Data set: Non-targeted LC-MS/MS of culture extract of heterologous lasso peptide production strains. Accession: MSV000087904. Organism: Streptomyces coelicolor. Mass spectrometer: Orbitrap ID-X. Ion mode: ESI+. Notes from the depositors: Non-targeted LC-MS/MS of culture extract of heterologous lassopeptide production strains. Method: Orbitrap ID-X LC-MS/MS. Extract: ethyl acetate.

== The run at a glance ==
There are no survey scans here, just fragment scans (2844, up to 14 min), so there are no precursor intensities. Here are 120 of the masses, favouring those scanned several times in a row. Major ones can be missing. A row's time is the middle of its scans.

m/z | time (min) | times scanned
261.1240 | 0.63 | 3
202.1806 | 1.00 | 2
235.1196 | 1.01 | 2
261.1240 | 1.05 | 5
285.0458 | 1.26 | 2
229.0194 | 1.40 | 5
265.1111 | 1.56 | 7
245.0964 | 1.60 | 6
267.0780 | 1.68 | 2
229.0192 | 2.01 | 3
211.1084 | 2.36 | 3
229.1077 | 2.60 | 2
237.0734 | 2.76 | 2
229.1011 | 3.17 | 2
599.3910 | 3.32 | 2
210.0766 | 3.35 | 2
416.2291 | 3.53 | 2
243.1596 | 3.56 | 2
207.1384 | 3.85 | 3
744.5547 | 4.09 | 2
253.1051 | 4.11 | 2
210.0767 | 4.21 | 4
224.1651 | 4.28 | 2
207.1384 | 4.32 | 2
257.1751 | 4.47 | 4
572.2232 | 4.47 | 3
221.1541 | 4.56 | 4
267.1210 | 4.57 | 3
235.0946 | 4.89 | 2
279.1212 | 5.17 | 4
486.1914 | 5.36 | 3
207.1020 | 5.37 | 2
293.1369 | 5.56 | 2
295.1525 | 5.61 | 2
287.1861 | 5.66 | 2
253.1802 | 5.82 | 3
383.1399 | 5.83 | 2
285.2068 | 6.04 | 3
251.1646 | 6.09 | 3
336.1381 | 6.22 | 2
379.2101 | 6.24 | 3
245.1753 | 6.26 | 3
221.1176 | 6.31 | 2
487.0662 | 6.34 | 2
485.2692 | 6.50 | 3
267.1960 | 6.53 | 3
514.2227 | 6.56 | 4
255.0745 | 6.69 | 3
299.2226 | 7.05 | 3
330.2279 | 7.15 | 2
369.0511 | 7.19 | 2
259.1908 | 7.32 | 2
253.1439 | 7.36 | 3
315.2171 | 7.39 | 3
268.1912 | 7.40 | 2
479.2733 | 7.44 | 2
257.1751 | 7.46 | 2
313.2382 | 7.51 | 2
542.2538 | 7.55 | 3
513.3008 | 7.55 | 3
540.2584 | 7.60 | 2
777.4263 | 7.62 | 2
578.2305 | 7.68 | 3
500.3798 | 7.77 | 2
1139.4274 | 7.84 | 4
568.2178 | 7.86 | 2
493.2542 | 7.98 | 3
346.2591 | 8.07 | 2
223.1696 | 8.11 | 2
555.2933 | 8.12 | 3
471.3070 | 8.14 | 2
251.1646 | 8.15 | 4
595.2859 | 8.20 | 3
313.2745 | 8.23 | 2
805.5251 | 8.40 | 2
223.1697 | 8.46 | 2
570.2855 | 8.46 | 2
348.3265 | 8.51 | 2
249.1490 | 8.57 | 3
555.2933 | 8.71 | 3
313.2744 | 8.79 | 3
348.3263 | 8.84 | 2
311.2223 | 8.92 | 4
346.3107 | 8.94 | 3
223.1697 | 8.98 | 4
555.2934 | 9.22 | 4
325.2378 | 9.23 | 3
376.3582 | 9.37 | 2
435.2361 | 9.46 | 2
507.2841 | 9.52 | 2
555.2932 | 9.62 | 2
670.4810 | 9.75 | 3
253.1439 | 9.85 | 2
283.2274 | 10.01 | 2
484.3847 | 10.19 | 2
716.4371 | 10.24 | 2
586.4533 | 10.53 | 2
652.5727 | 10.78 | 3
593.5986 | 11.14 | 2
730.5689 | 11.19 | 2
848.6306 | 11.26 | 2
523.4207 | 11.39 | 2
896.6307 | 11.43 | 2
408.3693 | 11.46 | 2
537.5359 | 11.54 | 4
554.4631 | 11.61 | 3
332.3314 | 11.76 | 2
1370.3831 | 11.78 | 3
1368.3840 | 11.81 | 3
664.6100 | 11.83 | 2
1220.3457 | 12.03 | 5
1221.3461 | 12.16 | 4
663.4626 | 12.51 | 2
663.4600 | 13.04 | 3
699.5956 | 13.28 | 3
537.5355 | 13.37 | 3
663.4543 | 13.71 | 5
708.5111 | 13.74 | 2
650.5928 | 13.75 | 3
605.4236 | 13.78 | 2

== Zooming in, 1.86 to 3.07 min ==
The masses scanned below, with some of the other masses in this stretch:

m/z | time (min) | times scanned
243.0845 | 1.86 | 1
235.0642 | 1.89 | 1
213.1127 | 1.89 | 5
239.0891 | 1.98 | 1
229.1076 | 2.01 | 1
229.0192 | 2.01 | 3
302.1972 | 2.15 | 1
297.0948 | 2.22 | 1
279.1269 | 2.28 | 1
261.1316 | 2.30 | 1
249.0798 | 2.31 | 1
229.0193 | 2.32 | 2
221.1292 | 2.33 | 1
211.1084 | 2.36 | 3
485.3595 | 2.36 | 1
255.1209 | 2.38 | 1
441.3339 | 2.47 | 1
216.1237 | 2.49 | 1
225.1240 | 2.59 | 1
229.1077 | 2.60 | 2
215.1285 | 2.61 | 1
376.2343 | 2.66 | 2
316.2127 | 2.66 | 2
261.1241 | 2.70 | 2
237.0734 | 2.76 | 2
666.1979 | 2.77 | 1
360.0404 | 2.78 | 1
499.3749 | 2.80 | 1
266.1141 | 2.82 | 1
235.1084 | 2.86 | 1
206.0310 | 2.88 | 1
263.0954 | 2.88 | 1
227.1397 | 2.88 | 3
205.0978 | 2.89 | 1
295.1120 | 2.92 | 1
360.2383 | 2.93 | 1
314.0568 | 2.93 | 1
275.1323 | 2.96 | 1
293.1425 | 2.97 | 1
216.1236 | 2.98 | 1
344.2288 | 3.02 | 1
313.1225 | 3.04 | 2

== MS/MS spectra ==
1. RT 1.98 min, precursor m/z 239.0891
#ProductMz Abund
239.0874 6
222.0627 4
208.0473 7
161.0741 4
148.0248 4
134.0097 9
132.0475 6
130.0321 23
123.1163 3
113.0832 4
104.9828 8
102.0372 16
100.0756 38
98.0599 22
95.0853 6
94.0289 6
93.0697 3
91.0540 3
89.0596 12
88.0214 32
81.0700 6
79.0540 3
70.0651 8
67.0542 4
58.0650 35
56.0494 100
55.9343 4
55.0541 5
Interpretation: Ion formula probably C10H16NaO5+. Another ion of the same compound would help confirm this. Some main peaks are unassigned, so the spectrum may be mixed.

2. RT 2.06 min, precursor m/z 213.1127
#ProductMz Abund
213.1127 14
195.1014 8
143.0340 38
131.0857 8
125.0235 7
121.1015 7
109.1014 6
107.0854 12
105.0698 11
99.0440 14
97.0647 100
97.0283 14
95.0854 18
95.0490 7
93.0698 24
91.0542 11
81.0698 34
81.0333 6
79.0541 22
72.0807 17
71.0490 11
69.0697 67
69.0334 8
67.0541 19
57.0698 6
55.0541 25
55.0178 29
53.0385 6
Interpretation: The ion is C11H17O4+.
Fragment ions: m/z 53.0385 C4H5+; m/z 55.0178 C3H3O+; m/z 55.0541 C4H7+; m/z 57.0698 C4H9+; m/z 67.0541 C5H7+; m/z 69.0334 C4H5O+; m/z 69.0697 C5H9+; m/z 71.0490 C4H7O+; m/z 79.0541 C6H7+; m/z 81.0333 C5H5O+; m/z 81.0698 C6H9+; m/z 91.0542 C7H7+; m/z 93.0698 C7H9+; m/z 95.0490 C6H7O+; m/z 95.0854 C7H11+; m/z 97.0283 C5H5O2+; m/z 97.0647 C6H9O+; m/z 99.0440 C5H7O2+; m/z 105.0698 C8H9+; m/z 107.0854 C8H11+; m/z 109.1014 C8H13+; m/z 121.1015 C9H13+; m/z 125.0235 C6H5O3+; m/z 131.0857 C10H11+; m/z 143.0340 C6H7O4+; m/z 195.1014 C11H15O3+; m/z 213.1127 precursor

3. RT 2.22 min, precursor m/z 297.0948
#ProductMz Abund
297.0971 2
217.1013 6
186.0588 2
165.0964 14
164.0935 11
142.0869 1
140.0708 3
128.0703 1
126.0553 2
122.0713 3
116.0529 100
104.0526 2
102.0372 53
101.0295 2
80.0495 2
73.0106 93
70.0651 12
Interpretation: Tentatively Penicillamine disulfide, CC(C)(SSC(C)(C)C(N)C(=O)O)C(N)C(=O)O or a related isomer (C10H20N2O4S2, [M+H]+).
Fragment ions: m/z 70.0651 C4H8N+; m/z 73.0106 C3H5S+; m/z 102.0372 C4H8NS+; m/z 116.0529 C5H10NS+; m/z 164.0935 C9H12N2O+•; m/z 217.1013 C9H17N2O2S+
Ranked candidates for C10H20N2O4S2 [M+H]+: Penicillamine disulfide, CC(C)(SSC(C)(C)C(N)C(=O)O)C(N)C(=O)O, p=0.43; something else, p=0.57

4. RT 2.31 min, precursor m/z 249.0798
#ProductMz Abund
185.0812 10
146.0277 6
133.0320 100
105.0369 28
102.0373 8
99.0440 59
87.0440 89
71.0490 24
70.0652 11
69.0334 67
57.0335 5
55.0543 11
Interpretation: Low-mass fragments fit 99.0440 C5H7O2+, 87.0440 C4H7O2+, 71.0490 C4H7O+, 70.0652 C4H8N+, 69.0334 C4H5O+, 55.0543 C4H7+. No confident formula. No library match.

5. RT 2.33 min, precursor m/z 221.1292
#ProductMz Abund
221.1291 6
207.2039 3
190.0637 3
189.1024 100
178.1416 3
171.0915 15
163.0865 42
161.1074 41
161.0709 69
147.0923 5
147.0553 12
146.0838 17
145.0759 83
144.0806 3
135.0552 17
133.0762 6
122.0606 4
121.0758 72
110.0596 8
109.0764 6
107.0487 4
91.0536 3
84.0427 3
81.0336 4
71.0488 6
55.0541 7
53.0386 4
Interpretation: Ion C12H17N2O2+, likely [M+H]+ of C12H16N2O2; structure open.
Fragment ions: m/z 53.0386 C4H5+; m/z 55.0541 C4H7+; m/z 71.0488 C4H7O+; m/z 81.0336 C5H5O+; m/z 109.0764 C6H9N2+; m/z 110.0596 C6H8NO+; m/z 121.0758 C7H9N2+; m/z 122.0606 C7H8NO+; m/z 133.0762 C8H9N2+; m/z 135.0552 C7H7N2O+; m/z 145.0759 C9H9N2+; m/z 146.0838 C9H10N2+•; m/z 147.0553 C8H7N2O+; m/z 147.0923 C9H11N2+; m/z 161.0709 C9H9N2O+; m/z 161.1074 C10H13N2+; m/z 163.0865 C9H11N2O+; m/z 171.0915 C11H11N2+; m/z 189.1024 C11H13N2O+; m/z 221.1291 precursor

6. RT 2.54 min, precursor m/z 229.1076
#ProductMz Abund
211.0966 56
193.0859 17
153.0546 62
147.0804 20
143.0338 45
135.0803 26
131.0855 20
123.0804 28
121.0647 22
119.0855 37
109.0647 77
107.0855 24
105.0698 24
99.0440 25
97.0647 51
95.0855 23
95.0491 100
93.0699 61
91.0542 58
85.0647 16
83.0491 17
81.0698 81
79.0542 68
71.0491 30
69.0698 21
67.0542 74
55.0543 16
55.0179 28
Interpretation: Ion C11H17O5+, likely [M+H]+ of C11H16O5; structure open.
Fragment ions: m/z 55.0179 C3H3O+; m/z 55.0543 C4H7+; m/z 67.0542 C5H7+; m/z 69.0698 C5H9+; m/z 71.0491 C4H7O+; m/z 79.0542 C6H7+; m/z 81.0698 C6H9+; m/z 83.0491 C5H7O+; m/z 85.0647 C5H9O+; m/z 91.0542 C7H7+; m/z 93.0699 C7H9+; m/z 95.0491 C6H7O+; m/z 95.0855 C7H11+; m/z 97.0647 C6H9O+; m/z 99.0440 C5H7O2+; m/z 105.0698 C8H9+; m/z 107.0855 C8H11+; m/z 109.0647 C7H9O+; m/z 119.0855 C9H11+; m/z 121.0647 C8H9O+; m/z 123.0804 C8H11O+; m/z 131.0855 C10H11+; m/z 135.0803 C9H11O+; m/z 143.0338 C6H7O4+; m/z 147.0804 C10H11O+; m/z 153.0546 C8H9O3+; m/z 193.0859 C11H13O3+; m/z 211.0966 C11H15O4+

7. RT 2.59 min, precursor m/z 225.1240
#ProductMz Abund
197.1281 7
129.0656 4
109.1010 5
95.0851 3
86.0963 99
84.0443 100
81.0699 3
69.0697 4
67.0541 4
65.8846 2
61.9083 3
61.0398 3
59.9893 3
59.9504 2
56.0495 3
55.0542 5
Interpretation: The ion is C11H17N2O3+.
Fragment ions: m/z 55.0542 C4H7+; m/z 69.0697 C5H9+; m/z 84.0443 C4H6NO+; m/z 86.0963 C5H12N+; m/z 109.1010 C8H13+; m/z 197.1281 C10H17N2O2+
Ranked candidates: Pyroglutamylleucine, CC(C)CC(NC(=O)C1CCC(=O)N1)C(=O)O as [M+H-H2O]+, p=0.14; CC(C)CC1NC(=O)C(CCC(=O)O)NC1=O as [M+H-H2O]+, p=0.13; CC(C)CC1NC(=O)C2CC(=O)CN2C1=O as [M+H]+ (in silico), p=0.03; something else, p=0.70

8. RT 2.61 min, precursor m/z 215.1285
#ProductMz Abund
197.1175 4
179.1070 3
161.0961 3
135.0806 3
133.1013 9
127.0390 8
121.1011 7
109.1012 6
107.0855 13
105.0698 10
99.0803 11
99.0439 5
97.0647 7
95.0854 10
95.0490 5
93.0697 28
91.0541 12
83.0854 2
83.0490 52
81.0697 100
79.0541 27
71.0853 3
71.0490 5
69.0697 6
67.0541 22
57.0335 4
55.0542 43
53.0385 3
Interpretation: Ion C11H19O4+, likely [M+H]+ of C11H18O4; structure open.
Fragment ions: m/z 55.0542 C4H7+; m/z 67.0541 C5H7+; m/z 69.0697 C5H9+; m/z 71.0490 C4H7O+; m/z 79.0541 C6H7+; m/z 81.0697 C6H9+; m/z 83.0490 C5H7O+; m/z 91.0541 C7H7+; m/z 93.0697 C7H9+; m/z 95.0490 C6H7O+; m/z 95.0854 C7H11+; m/z 97.0647 C6H9O+; m/z 99.0439 C5H7O2+; m/z 99.0803 C6H11O+; m/z 105.0698 C8H9+; m/z 107.0855 C8H11+; m/z 109.1012 C8H13+; m/z 121.1011 C9H13+; m/z 127.0390 C6H7O3+; m/z 133.1013 C10H13+

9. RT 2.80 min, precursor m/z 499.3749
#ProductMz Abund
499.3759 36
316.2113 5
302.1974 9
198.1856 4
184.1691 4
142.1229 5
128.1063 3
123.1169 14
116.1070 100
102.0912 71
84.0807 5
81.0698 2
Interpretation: Ion C27H51N2O6+, likely [M+H]+ of C27H50N2O6; structure open.
Fragment ions: m/z 84.0807 C5H10N+; m/z 102.0912 C5H12NO+; m/z 116.1070 C6H14NO+; m/z 123.1169 C9H15+; m/z 142.1229 C8H16NO+; m/z 184.1691 C11H22NO+; m/z 316.2113 C16H30NO5+; m/z 499.3759 precursor

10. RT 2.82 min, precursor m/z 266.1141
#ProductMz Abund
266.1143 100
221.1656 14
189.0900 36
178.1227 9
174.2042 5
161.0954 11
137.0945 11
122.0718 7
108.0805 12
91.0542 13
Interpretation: Ion formula probably C12H16N3O4+. Another ion of the same compound would help confirm this.
Fragment ions: m/z 91.0542 C7H7+; m/z 108.0805 C7H10N+; m/z 122.0718 C6H8N3+; m/z 137.0945 C7H11N3+•; m/z 161.0954 C11H13O+; m/z 178.1227 C11H16NO+; m/z 266.1143 precursor

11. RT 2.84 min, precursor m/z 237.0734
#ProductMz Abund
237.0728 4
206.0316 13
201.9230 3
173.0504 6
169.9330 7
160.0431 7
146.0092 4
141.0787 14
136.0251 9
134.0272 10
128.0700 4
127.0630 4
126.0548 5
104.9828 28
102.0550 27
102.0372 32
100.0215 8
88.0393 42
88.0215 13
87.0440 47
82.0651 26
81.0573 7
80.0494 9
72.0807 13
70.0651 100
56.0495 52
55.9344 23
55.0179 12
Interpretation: Losses from the precursor: CH5N to 206.0316. Low-mass fragments fit 126.0548 C6H8NO2+, 102.0550 C4H8NO2+, 88.0393 C3H6NO2+, 87.0440 C4H7O2+, 82.0651 C5H8N+, 80.0494 C5H6N+, 72.0807 C4H10N+, 70.0651 C4H8N+, 56.0495 C3H6N+, 55.0179 C3H3O+. Often a marker: 70.0651 (proline immonium); isomers are possible. Tentative formulas, best first: C8H17N2O2S2+ 0.23. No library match.

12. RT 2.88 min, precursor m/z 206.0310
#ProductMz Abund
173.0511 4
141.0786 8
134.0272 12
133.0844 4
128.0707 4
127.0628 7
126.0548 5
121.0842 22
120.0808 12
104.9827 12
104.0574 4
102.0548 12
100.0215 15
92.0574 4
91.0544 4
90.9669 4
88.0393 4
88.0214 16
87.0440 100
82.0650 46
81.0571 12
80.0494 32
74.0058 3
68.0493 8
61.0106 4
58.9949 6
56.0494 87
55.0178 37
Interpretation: Tentative formulas, best first: C7H12NO2S2+ 0.55. Under C7H12NO2S2+: fragments: 134.0272 C4H8NO2S+, 128.0707 C6H10NO2+, 126.0548 C6H8NO2+, 104.9827 C3H5S2+, 102.0548 C4H8NO2+, 100.0215 C4H6NS+, 90.9669 C2H3S2+, 88.0393 C3H6NO2+, 88.0214 C3H6NS+, 87.0440 C4H7O2+, 82.0650 C5H8N+, 80.0494 C5H6N+, 68.0493 C4H6N+, 58.9949 C2H3S+, 56.0494 C3H6N+, 55.0178 C3H3O+. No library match.

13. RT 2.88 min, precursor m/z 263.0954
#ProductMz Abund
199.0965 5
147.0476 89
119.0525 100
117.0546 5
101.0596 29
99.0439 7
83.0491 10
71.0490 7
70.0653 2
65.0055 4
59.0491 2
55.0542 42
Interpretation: C11H19O5S+ fits the precursor's mass; [M+H]+ of C11H18O5S. Structure not assigned.
Fragment ions: m/z 55.0542 C4H7+; m/z 65.0055 CH5OS+; m/z 71.0490 C4H7O+; m/z 83.0491 C5H7O+; m/z 99.0439 C5H7O2+; m/z 101.0596 C5H9O2+; m/z 117.0546 C5H9O3+; m/z 119.0525 C5H11OS+; m/z 147.0476 C6H11O2S+; m/z 199.0965 C10H15O4+

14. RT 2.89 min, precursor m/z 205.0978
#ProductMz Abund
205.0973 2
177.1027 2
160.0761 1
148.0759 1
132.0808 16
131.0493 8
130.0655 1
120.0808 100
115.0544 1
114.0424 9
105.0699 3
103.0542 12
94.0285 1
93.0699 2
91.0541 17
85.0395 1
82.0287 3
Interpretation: Ion C11H13N2O2+, likely [M+H]+ of C11H12N2O2; structure open.
Fragment ions: m/z 91.0541 C7H7+; m/z 103.0542 C8H7+; m/z 120.0808 C8H10N+; m/z 131.0493 C9H7O+; m/z 132.0808 C9H10N+; m/z 205.0973 precursor
Ranked candidates for C11H12N2O2 [M+H]+: O=C1CNC(=O)C(Cc2ccccc2)N1, p=0.44; something else, p=0.56

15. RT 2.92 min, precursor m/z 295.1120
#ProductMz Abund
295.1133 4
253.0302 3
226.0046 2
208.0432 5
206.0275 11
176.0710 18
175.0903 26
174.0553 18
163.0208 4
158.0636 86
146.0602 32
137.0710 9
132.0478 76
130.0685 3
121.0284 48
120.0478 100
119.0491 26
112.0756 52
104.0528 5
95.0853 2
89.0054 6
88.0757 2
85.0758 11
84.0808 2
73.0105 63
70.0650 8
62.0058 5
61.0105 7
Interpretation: Ion formula probably C14H19N2O3S+.
Fragment ions: m/z 61.0105 C2H5S+; m/z 62.0058 CH4NS+; m/z 70.0650 C4H8N+; m/z 73.0105 C3H5S+; m/z 85.0758 C4H9N2+; m/z 89.0054 C3H5OS+; m/z 104.0528 C4H10NS+; m/z 112.0756 C6H10NO+; m/z 119.0491 C8H7O+; m/z 120.0478 C4H10NOS+; m/z 121.0284 C7H5O2+; m/z 132.0478 C5H10NOS+; m/z 137.0710 C7H9N2O+; m/z 146.0602 C9H8NO+; m/z 158.0636 C7H12NOS+; m/z 163.0208 C9H7OS+; m/z 174.0553 C10H8NO2+; m/z 175.0903 C7H15N2OS+; m/z 176.0710 C10H10NO2+; m/z 206.0275 C10H8NO2S+; m/z 208.0432 C10H10NO2S+; m/z 295.1133 precursor

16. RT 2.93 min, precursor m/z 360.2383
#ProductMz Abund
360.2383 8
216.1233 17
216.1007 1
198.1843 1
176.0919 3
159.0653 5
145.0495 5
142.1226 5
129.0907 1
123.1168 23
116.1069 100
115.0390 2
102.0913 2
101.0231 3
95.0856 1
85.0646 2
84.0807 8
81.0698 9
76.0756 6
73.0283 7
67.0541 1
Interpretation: Ion C18H34NO6+, likely [M+H]+ of C18H33NO6; structure open.
Fragment ions: m/z 73.0283 C3H5O2+; m/z 76.0756 C3H10NO+; m/z 81.0698 C6H9+; m/z 84.0807 C5H10N+; m/z 116.1069 C6H14NO+; m/z 123.1168 C9H15+; m/z 142.1226 C8H16NO+; m/z 145.0495 C6H9O4+; m/z 159.0653 C7H11O4+; m/z 216.1233 C10H18NO4+; m/z 360.2383 precursor

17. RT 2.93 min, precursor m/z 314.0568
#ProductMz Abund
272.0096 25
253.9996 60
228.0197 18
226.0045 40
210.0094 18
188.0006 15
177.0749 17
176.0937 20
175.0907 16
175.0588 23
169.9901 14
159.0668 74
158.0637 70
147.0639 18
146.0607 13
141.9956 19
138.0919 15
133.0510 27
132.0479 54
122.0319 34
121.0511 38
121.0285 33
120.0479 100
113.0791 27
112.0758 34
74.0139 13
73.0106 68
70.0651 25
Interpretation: Losses from the precursor: C3H6 to 272.0096. Low-mass fragments fit 133.0510 C6H5N4+, 112.0758 C6H10NO+, 70.0651 C4H8N+. Often a marker: 70.0651 (proline immonium); isomers are possible. Tentative formulas, best first: C10H12N5O5S+ 0.25. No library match.

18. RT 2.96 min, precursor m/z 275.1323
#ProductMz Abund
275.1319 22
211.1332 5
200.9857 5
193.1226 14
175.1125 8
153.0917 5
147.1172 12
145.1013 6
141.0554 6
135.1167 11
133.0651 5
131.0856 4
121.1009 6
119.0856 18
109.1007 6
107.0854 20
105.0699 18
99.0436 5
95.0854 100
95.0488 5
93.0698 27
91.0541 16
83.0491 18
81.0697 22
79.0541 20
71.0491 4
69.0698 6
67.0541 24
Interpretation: Low-mass fragments fit 147.1172 C11H15+, 145.1013 C11H13+, 135.1167 C10H15+, 121.1009 C9H13+, 119.0856 C9H11+, 109.1007 C8H13+, 107.0854 C8H11+, 105.0699 C8H9+, 95.0854 C7H11+, 93.0698 C7H9+, 91.0541 C7H7+, 83.0491 C5H7O+, 81.0697 C6H9+, 79.0541 C6H7+, 69.0698 C5H9+, 67.0541 C5H7+. Often a marker: 91.0541 (benzyl or tropylium); isomers are possible. Tentative formulas, best first: C13H23O4S+ 0.49. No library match.

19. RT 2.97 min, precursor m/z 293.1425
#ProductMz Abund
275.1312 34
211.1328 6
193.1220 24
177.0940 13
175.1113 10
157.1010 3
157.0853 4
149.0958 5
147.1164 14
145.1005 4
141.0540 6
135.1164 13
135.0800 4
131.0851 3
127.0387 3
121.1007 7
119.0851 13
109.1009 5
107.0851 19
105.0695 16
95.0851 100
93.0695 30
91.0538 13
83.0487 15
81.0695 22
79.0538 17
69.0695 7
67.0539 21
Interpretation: C13H25O5S+ fits the precursor's mass; [M+H]+ of C13H24O5S. Structure not assigned.
Fragment ions: m/z 67.0539 C5H7+; m/z 69.0695 C5H9+; m/z 79.0538 C6H7+; m/z 81.0695 C6H9+; m/z 83.0487 C5H7O+; m/z 91.0538 C7H7+; m/z 93.0695 C7H9+; m/z 95.0851 C7H11+; m/z 105.0695 C8H9+; m/z 107.0851 C8H11+; m/z 109.1009 C8H13+; m/z 119.0851 C9H11+; m/z 121.1007 C9H13+; m/z 135.1164 C10H15+; m/z 141.0540 C7H9O3+; m/z 147.1164 C11H15+; m/z 149.0958 C10H13O+; m/z 175.1113 C12H15O+; m/z 177.0940 C8H17O2S+; m/z 193.1220 C12H17O2+; m/z 211.1328 C12H19O3+; m/z 275.1312 C13H23O4S+

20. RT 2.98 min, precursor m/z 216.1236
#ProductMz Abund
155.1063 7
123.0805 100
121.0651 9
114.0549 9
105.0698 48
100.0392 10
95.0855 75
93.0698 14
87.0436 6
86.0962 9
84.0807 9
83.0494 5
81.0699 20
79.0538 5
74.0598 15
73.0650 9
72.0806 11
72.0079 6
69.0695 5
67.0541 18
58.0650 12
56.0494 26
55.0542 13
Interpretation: The ion is C10H18NO4+.
Fragment ions: m/z 55.0542 C4H7+; m/z 56.0494 C3H6N+; m/z 58.0650 C3H8N+; m/z 67.0541 C5H7+; m/z 69.0695 C5H9+; m/z 72.0079 C2H2NO2+; m/z 72.0806 C4H10N+; m/z 73.0650 C4H9O+; m/z 74.0598 C3H8NO+; m/z 79.0538 C6H7+; m/z 81.0699 C6H9+; m/z 83.0494 C5H7O+; m/z 84.0807 C5H10N+; m/z 86.0962 C5H12N+; m/z 87.0436 C4H7O2+; m/z 93.0698 C7H9+; m/z 95.0855 C7H11+; m/z 100.0392 C4H6NO2+; m/z 105.0698 C8H9+; m/z 114.0549 C5H8NO2+; m/z 121.0651 C8H9O+; m/z 123.0805 C8H11O+; m/z 155.1063 C9H15O2+

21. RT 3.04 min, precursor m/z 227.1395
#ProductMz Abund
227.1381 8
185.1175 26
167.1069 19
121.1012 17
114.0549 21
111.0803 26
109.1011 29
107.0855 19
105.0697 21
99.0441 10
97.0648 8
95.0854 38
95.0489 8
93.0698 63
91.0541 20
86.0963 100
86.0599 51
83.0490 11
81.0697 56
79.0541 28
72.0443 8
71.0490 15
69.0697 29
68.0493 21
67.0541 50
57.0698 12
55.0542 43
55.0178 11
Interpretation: Ion formula probably C11H19N2O3+.
Fragment ions: m/z 55.0178 C3H3O+; m/z 55.0542 C4H7+; m/z 57.0698 C4H9+; m/z 67.0541 C5H7+; m/z 68.0493 C4H6N+; m/z 69.0697 C5H9+; m/z 71.0490 C4H7O+; m/z 72.0443 C3H6NO+; m/z 79.0541 C6H7+; m/z 81.0697 C6H9+; m/z 83.0490 C5H7O+; m/z 86.0599 C4H8NO+; m/z 86.0963 C5H12N+; m/z 91.0541 C7H7+; m/z 93.0698 C7H9+; m/z 95.0489 C6H7O+; m/z 95.0854 C7H11+; m/z 97.0648 C6H9O+; m/z 99.0441 C5H7O2+; m/z 105.0697 C8H9+; m/z 107.0855 C8H11+; m/z 109.1011 C8H13+; m/z 111.0803 C7H11O+; m/z 114.0549 C5H8NO2+; m/z 121.1012 C9H13+; m/z 167.1069 C10H15O2+; m/z 185.1175 C10H17O3+; m/z 227.1381 precursor

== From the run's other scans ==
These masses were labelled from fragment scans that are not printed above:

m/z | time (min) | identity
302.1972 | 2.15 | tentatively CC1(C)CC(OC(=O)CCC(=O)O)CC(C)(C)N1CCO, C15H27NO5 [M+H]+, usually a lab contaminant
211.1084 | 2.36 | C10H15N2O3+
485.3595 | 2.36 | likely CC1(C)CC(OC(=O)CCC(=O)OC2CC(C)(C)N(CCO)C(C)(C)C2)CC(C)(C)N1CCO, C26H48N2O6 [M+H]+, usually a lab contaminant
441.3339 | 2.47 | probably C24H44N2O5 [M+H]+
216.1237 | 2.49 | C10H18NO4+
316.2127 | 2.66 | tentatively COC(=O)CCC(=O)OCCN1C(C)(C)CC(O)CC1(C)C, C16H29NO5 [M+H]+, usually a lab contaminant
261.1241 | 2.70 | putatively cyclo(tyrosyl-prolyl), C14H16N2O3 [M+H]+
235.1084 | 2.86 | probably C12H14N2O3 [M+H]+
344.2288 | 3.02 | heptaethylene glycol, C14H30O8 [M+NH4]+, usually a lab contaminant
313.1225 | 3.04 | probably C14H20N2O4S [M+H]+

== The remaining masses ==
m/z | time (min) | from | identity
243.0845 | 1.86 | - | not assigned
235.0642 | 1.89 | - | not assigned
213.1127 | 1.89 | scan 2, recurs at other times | C11H17O4+ (perhaps background, or a peak's tail)
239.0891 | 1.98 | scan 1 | tentatively C10H16NaO5+ (the spectrum may be mixed)
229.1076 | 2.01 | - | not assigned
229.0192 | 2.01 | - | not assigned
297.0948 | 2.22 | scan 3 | tentatively Penicillamine disulfide or an isomer, C10H20N2O4S2 [M+H]+
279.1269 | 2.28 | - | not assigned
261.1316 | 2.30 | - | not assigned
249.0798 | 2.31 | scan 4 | not assigned
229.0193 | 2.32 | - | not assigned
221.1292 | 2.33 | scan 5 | probably C12H16N2O2 [M+H]+
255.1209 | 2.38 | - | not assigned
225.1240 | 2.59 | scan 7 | C11H17N2O3+
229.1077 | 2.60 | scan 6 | probably C11H16O5 [M+H]+
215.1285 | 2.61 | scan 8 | probably C11H18O4 [M+H]+
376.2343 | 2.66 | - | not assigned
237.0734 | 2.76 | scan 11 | not assigned
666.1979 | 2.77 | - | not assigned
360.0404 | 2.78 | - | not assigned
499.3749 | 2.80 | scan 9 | probably C27H50N2O6 [M+H]+
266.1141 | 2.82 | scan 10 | tentatively C12H16N3O4+
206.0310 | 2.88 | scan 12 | not assigned
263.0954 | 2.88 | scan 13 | probably C11H18O5S [M+H]+
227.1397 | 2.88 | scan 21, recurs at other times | tentatively C11H19N2O3+ (perhaps background, or a peak's tail)
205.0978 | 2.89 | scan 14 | probably C11H12N2O2 [M+H]+
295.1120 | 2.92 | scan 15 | tentatively C14H19N2O3S+
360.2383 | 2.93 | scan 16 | probably C18H33NO6 [M+H]+
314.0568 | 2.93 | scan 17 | not assigned
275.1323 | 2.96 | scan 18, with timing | probably [M+H-H2O]+ of the molecule that gives 293.1425 (C13H24O5S)
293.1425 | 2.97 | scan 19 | probably C13H24O5S [M+H]+
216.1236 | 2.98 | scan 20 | C10H18NO4+

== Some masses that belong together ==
- At 2.97 min, 2 masses probably come from one molecule, C13H24O5S: 293.1425 [M+H]+ and 275.1323 [M+H-H2O]+.